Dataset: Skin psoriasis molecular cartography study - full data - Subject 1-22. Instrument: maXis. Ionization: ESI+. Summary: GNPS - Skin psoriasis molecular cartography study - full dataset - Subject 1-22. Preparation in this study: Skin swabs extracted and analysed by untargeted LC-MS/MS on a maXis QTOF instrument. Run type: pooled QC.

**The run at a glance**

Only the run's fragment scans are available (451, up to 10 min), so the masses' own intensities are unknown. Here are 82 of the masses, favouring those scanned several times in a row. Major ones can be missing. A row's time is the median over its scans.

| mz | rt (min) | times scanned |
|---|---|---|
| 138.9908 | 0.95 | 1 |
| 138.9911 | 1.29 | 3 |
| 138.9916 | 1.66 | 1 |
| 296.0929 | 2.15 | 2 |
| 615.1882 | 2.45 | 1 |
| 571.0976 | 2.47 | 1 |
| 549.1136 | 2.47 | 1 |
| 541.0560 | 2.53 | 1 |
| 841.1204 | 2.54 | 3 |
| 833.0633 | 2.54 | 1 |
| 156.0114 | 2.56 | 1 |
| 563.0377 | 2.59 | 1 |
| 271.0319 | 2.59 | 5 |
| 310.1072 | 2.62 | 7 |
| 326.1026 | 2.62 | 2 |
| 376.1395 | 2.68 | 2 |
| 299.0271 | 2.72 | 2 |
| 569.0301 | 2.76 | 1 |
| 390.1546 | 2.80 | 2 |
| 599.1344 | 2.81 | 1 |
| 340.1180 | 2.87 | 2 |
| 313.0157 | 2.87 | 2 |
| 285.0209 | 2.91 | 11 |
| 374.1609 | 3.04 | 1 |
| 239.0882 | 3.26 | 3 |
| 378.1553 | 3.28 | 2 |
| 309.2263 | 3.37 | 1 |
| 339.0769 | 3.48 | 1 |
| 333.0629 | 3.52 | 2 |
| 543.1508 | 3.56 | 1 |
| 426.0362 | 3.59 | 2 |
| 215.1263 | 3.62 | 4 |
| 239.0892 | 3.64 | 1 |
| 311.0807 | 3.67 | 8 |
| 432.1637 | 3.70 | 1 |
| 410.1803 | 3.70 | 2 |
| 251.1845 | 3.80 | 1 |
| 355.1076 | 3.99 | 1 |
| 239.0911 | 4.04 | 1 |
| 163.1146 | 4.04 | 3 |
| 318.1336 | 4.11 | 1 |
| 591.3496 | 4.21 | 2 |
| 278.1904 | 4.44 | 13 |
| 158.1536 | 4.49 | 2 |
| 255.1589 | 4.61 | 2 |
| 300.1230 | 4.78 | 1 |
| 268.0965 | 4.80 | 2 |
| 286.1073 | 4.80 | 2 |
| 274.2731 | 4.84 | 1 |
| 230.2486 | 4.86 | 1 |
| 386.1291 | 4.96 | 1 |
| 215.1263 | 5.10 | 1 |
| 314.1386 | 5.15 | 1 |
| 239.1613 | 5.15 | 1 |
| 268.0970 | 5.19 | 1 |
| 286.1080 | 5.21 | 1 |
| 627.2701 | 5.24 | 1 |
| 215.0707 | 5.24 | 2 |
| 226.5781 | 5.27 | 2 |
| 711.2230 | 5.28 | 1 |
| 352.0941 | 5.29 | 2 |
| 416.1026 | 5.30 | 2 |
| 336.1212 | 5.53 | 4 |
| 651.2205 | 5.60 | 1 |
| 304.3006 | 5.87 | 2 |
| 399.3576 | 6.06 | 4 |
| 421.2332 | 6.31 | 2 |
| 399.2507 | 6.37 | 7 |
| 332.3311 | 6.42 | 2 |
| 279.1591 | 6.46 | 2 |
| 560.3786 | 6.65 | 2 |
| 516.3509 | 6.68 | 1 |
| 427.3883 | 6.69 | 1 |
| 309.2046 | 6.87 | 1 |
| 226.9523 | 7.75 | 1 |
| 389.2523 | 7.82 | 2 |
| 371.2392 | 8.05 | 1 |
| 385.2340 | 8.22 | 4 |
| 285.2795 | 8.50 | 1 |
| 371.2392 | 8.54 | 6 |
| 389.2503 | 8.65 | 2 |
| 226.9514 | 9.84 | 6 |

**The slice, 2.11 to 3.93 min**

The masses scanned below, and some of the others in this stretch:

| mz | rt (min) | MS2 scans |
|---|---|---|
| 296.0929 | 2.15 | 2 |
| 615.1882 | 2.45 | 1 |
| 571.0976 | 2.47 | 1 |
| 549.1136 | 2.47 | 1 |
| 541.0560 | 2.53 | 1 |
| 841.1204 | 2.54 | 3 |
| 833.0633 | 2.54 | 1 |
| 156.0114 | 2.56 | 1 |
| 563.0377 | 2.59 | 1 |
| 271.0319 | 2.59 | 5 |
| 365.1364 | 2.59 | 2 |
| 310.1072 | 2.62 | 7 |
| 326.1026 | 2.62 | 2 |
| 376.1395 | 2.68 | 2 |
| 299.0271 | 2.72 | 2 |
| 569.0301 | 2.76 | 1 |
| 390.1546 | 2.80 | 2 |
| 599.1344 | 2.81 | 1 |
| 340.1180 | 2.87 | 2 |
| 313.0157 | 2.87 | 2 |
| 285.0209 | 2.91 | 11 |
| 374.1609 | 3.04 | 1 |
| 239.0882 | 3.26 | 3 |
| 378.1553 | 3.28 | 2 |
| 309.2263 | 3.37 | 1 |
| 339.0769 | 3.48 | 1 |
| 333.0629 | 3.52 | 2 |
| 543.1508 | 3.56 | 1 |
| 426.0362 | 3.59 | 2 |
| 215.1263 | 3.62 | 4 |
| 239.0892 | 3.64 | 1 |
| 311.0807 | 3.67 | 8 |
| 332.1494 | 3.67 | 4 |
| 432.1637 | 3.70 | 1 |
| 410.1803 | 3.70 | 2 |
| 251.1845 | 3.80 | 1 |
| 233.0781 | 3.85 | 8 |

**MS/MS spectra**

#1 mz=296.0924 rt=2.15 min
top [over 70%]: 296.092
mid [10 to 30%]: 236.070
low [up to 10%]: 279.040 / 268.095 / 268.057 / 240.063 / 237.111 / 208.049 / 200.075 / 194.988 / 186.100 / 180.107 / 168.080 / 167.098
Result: Best ion formula, uncertain: C17H14NO4+.

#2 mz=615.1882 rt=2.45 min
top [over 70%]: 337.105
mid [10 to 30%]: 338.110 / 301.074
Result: No confident match or formula.

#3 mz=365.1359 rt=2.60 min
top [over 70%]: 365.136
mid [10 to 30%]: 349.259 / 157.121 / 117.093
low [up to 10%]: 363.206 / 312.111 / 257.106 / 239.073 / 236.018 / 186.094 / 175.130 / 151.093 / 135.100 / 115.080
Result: Best ion formula, uncertain: C20H22NaO5+. This ion alone may not settle the call.

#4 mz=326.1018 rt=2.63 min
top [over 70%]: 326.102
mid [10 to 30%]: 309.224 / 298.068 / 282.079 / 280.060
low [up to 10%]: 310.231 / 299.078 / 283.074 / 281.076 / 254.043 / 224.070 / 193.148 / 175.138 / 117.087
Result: Best ion formula, uncertain: C18H16NO5+.

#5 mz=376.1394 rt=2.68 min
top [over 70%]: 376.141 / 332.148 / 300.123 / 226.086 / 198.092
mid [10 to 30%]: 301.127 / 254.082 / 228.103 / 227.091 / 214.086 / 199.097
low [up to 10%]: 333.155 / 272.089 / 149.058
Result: C19H22NO7+; most likely C19H21NO7 as [M+H]+. No structure assigned. (p = 0.87).
Peaks:
  m/z 198.092 C13H12NO+
  m/z 214.086 C13H12NO2+
  m/z 226.086 C14H12NO2+
  m/z 228.103 C14H14NO2+
  m/z 254.082 C15H12NO3+
  m/z 300.123 C17H18NO4+ (C2H4O3 lost)
  m/z 332.148 C18H22NO5+ (CO2 lost)
  m/z 376.141 precursor

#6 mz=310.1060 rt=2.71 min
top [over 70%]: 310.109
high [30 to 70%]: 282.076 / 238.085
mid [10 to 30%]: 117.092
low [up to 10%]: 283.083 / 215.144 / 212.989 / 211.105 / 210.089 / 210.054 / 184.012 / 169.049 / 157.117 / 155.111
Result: C18H16NO4+; most likely C18H15NO4 as [M+H]+. No structure assigned. A better scan would help confirm this. (p = 0.76).
Peaks:
  m/z 169.049 C8H9O4+
  m/z 210.054 C13H8NO2+
  m/z 238.085 C15H12NO2+ (C3H4O2 lost)
  m/z 282.076 C16H12NO4+ (C2H4 lost)
  m/z 283.083 C16H13NO4+•
  m/z 310.109 precursor
Ranked candidates for C18H15NO4 [M+H]+:
  ethyl 4-(1,3-dioxo-4H-isoquinolin-2-yl)benzoate, CCOC(=O)c1ccc(N2C(=O)Cc3ccccc3C2=O)cc1: 0.11
  ethyl N-(2-oxo-3-phenylchromen-7-yl)carbamate, CCOC(=O)Nc1ccc2cc(-c3ccccc3)c(=O)oc2c1: 0.03
  something else: 0.86

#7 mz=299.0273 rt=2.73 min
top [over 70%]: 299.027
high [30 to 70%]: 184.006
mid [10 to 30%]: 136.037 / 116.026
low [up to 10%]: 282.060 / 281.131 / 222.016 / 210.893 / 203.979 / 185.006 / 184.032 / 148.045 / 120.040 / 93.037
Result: C10H11N4O3S2+; most likely C10H10N4O3S2 as [M+H]+. No structure assigned. (p = 0.80).
Peaks:
  m/z 136.037 C5H4N4O+•
  m/z 184.006 C7H6NO3S+
  m/z 203.979 C6H6NO3S2+ (C4H5N3 lost)
  m/z 222.016 C9H8N3S2+ (CH3NO3 lost)
  m/z 299.027 precursor
Ranked candidates for C10H10N4O3S2 [M+H]+:
  Cc1nnc(NS(=O)(=O)c2ccc(NC=O)cc2)s1 (in silico): 0.11
  4-[(5-methyl-1,3,4-thiadiazol-2-yl)sulfamoyl]benzamide, Cc1nnc(NS(=O)(=O)c2ccc(C(N)=O)cc2)s1: 0.05
  something else: 0.84

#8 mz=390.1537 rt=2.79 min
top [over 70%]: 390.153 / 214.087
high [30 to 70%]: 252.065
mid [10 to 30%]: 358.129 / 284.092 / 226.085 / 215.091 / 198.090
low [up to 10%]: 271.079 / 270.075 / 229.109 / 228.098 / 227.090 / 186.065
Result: C20H24NO7+; most likely C20H23NO7 as [M+H]+. No structure assigned. (p = 0.71).
Peaks:
  m/z 198.090 C13H12NO+
  m/z 214.087 C13H12NO2+
  m/z 226.085 C14H12NO2+
  m/z 227.090 C11H15O5+
  m/z 270.075 C15H12NO4+
  m/z 271.079 C12H15O7+
  m/z 284.092 C16H14NO4+
  m/z 358.129 C19H20NO6+ (CH4O lost)
  m/z 390.153 precursor

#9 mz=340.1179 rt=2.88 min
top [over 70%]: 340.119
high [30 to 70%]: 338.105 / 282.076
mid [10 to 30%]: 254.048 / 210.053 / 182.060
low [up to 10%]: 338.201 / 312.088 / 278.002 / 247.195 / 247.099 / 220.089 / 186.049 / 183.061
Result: Best ion formula, uncertain: C19H18NO5+. (p = 0.56).
Peaks:
  m/z 182.060 C12H8NO+
  m/z 210.053 C10H10O5+•
  m/z 282.076 C16H12NO4+ (C3H6O lost)
  m/z 312.088 C17H14NO5+ (C2H4 lost)
  m/z 340.119 precursor

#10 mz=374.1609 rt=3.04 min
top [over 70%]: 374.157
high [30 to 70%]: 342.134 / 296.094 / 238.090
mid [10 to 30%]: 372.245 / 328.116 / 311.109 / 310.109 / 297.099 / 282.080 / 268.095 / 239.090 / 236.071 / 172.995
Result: C20H24NO6+; most likely C20H23NO6 as [M+H]+. No structure assigned.

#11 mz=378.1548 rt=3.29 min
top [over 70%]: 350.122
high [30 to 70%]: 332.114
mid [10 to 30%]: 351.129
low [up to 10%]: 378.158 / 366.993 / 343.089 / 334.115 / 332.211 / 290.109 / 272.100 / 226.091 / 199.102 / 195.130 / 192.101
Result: Best ion formula, uncertain: C19H24NO7+. A better scan would help confirm this. (p = 0.74).
Peaks:
  m/z 192.101 C11H14NO2+
  m/z 226.091 C7H16NO7+
  m/z 332.114 C17H18NO6+ (C2H6O lost)
  m/z 350.122 C17H20NO7+ (C2H4 lost)
  m/z 351.129 C17H21NO7+•
  m/z 378.158 precursor

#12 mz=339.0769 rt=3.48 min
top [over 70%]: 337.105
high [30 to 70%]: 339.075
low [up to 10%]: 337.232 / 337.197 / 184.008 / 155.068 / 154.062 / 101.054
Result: C13H15N4O5S+; most likely C13H14N4O5S as [M+H]+. No structure assigned. Much of the strong signal is not assigned to this ion.

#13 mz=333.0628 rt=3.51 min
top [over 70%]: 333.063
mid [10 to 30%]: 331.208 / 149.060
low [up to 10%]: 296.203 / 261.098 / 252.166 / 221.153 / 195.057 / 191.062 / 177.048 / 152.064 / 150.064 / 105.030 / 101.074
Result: Likely Sulfadimethoxine, COc1cc(NS(=O)(=O)c2ccc(N)cc2)nc(OC)n1 (C12H14N4O4S, [M+Na]+). (p = 0.74). Class: Benzene and substituted derivatives. This ion alone may not settle the call.
Peaks:
  m/z 149.060 C9H9O2+
  m/z 333.063 precursor

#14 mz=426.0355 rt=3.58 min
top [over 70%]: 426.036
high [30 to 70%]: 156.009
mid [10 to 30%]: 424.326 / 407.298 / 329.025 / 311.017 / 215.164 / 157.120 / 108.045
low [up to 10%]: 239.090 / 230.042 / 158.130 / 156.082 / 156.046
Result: Small ions: 156.082 C11H10N+, 108.045 C6H6NO+.

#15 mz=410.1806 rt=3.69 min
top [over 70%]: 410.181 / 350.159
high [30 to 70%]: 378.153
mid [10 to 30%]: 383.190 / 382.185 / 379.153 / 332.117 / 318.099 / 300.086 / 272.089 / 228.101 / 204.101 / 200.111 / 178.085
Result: Neutral losses: CO to 382.185, CH4O to 378.153, C2H4O2 to 350.159.

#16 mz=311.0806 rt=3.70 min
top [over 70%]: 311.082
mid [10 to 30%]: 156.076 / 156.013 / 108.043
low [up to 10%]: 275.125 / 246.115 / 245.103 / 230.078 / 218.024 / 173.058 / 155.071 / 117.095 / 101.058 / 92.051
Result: Likely Sulfadimethoxine, COc1cc(NS(=O)(=O)c2ccc(N)cc2)nc(OC)n1 (C12H14N4O4S, [M+H]+). (p = 0.73). Class: Benzene and substituted derivatives.
Peaks:
  m/z 108.043 C6H6NO+
  m/z 156.076 C6H10N3O2+ (piece *Nc1cc(OC)nc(OC)n1)
  m/z 218.024 C6H8N3O4S+ (piece *S(=O)(=O)Nc1cc(OC)nc(OC)n1)
  m/z 230.078 C11H10N4O2+•
  m/z 245.103 C12H13N4O2+ (H2O2S lost)
  m/z 311.082 precursor
Ranked candidates for C12H14N4O4S [M+H]+:
  Sulfadimethoxine, COc1cc(NS(=O)(=O)c2ccc(N)cc2)nc(OC)n1: 0.73
  sulphamoprine, COc1cc(OC)nc(NS(=O)(=O)c2ccc(N)cc2)n1: 0.09
  Sulfadoxine, COc1ncnc(NS(=O)(=O)c2ccc(N)cc2)c1OC: 0.05
  something else: 0.13

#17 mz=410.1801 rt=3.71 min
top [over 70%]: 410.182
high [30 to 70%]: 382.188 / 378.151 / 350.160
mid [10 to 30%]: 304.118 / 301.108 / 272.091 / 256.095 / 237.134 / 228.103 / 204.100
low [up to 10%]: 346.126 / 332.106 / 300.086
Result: Neutral losses: C2H4O2 to 350.160.

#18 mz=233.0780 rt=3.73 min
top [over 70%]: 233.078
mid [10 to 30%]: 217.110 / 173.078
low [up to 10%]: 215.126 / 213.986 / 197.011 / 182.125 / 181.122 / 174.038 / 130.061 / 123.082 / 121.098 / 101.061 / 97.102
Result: Small ions: 101.061 C5H9O2+, 97.102 C7H13+.

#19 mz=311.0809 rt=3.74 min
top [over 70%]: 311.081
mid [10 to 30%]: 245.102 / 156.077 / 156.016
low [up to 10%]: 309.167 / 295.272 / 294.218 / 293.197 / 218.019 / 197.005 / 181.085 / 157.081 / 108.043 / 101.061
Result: [M+H]+ of C12H14N4O4S; best candidate, uncertain: Sulfadimethoxine, COc1cc(NS(=O)(=O)c2ccc(N)cc2)nc(OC)n1. (p = 0.56). Class: Benzene and substituted derivatives.
Peaks:
  m/z 101.061 C5H9O2+
  m/z 156.016 C5H4N2O4+•
  m/z 156.077 C6H10N3O2+
  m/z 181.085 C10H13O3+
  m/z 245.102 C12H13N4O2+ (H2O2S lost)
  m/z 311.081 precursor
Ranked candidates for C12H14N4O4S [M+H]+:
  Sulfadimethoxine, COc1cc(NS(=O)(=O)c2ccc(N)cc2)nc(OC)n1: 0.56
  sulphamoprine, COc1cc(OC)nc(NS(=O)(=O)c2ccc(N)cc2)n1: 0.13
  Sulfadoxine, COc1ncnc(NS(=O)(=O)c2ccc(N)cc2)c1OC: 0.12
  something else: 0.19

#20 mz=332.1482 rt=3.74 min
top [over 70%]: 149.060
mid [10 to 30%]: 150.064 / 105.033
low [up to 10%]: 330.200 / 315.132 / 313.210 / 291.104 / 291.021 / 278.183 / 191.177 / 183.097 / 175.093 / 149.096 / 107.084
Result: Likely Diethylene glycol dibenzoate, O=C(OCCOCCOC(=O)c1ccccc1)c1ccccc1 (C18H18O5, [M+NH4]+). A better scan would help confirm this. (p = 0.85).
Peaks:
  m/z 105.033 C7H5O+ benzoyl
  m/z 149.060 C9H9O2+ (piece *CCOC(=O)c1ccccc1)
Ranked candidates for C18H18O5 [M+NH4]+:
  Diethylene glycol dibenzoate, O=C(OCCOCCOC(=O)c1ccccc1)c1ccccc1: 0.85
  something else: 0.15

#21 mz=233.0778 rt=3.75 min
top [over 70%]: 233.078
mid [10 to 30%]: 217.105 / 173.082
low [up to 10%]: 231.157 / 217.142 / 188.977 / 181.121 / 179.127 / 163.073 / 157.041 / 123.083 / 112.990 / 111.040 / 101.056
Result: Best ion formula, uncertain: C11H14NaO4+. This ion alone may not settle the call.

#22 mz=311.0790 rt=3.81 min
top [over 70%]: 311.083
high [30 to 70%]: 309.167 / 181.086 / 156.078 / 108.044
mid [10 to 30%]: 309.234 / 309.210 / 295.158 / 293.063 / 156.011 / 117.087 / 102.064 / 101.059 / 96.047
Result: [M+H]+ of C12H14N4O4S; best candidate, uncertain: Sulfadimethoxine, COc1cc(NS(=O)(=O)c2ccc(N)cc2)nc(OC)n1.

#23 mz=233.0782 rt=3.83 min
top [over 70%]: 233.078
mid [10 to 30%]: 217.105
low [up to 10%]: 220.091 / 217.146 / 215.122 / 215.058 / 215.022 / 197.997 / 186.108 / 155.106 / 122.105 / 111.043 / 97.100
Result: Best ion formula, uncertain: C11H14NaO4+. This ion alone may not settle the call.

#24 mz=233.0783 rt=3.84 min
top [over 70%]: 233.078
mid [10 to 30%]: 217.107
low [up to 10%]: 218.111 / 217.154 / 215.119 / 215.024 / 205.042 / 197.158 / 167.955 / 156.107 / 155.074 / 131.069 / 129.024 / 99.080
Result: Best ion formula, uncertain: C11H14NaO4+. This ion alone may not settle the call.

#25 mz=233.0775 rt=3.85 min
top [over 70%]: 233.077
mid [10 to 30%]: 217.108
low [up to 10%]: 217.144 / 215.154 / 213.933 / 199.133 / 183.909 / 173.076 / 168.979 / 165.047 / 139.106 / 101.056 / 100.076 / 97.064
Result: Best ion formula, uncertain: C11H14NaO4+. This ion alone may not settle the call.

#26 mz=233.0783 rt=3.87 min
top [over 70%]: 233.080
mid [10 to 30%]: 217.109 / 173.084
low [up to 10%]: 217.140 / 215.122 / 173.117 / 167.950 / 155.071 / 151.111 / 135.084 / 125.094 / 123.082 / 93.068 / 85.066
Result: Best ion formula, uncertain: C11H14NaO4+. This ion alone may not settle the call.

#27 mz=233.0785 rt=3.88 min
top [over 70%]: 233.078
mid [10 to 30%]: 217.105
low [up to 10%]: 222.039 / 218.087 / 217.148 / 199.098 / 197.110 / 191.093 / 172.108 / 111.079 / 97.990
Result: Best ion formula, uncertain: C11H14NaO4+. This ion alone may not settle the call.

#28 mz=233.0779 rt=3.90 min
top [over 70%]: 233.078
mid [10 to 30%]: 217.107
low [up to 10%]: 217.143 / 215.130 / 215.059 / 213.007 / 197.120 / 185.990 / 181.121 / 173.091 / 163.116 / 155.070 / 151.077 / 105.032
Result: Best ion formula, uncertain: C11H14NaO4+. This ion alone may not settle the call.

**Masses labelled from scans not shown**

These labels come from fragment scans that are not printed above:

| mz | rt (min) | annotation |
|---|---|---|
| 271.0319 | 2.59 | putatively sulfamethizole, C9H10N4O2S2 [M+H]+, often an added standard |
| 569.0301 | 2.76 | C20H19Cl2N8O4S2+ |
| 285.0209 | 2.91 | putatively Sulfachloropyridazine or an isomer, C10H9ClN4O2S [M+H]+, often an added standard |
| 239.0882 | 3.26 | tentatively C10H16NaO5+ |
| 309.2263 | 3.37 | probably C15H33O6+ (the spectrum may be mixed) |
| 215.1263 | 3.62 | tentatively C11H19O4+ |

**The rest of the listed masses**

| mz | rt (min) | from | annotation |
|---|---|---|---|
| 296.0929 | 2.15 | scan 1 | tentatively C17H14NO4+ |
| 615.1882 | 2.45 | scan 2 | unlabelled |
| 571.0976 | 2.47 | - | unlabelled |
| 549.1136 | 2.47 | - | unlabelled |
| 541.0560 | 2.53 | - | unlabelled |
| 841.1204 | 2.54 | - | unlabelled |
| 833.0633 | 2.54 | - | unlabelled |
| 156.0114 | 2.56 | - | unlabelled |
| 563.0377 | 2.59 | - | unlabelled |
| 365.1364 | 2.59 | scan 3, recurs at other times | tentatively C20H22NaO5+ (perhaps background, or a peak's tail) |
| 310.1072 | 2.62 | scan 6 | probably C18H15NO4 [M+H]+ |
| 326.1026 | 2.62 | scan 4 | tentatively C18H16NO5+ |
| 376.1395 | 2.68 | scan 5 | probably C19H21NO7 [M+H]+ |
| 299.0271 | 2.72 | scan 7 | probably C10H10N4O3S2 [M+H]+ |
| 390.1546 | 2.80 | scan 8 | probably C20H23NO7 [M+H]+ |
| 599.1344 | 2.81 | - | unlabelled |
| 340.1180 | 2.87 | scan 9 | tentatively C19H18NO5+ |
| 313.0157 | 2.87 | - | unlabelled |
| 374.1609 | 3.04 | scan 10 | probably C20H23NO6 [M+H]+ |
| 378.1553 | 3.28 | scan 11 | tentatively C19H24NO7+ |
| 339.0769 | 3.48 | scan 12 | probably C13H14N4O5S [M+H]+ (the spectrum may be mixed) |
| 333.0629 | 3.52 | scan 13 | likely Sulfadimethoxine, C12H14N4O4S [M+Na]+, often an added standard |
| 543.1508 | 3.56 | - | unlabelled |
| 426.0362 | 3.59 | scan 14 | unlabelled |
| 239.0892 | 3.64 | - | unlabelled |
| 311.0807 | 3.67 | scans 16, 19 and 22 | likely Sulfadimethoxine, C12H14N4O4S [M+H]+, often an added standard |
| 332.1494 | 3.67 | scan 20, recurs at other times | likely Diethylene glycol dibenzoate, C18H18O5 [M+NH4]+, usually a lab contaminant (perhaps background, or a peak's tail) |
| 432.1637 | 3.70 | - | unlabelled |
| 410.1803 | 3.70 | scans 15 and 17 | unlabelled |
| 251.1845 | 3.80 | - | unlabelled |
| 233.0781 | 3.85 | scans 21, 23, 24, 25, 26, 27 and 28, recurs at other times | tentatively C11H14NaO4+ (perhaps background, or a peak's tail) |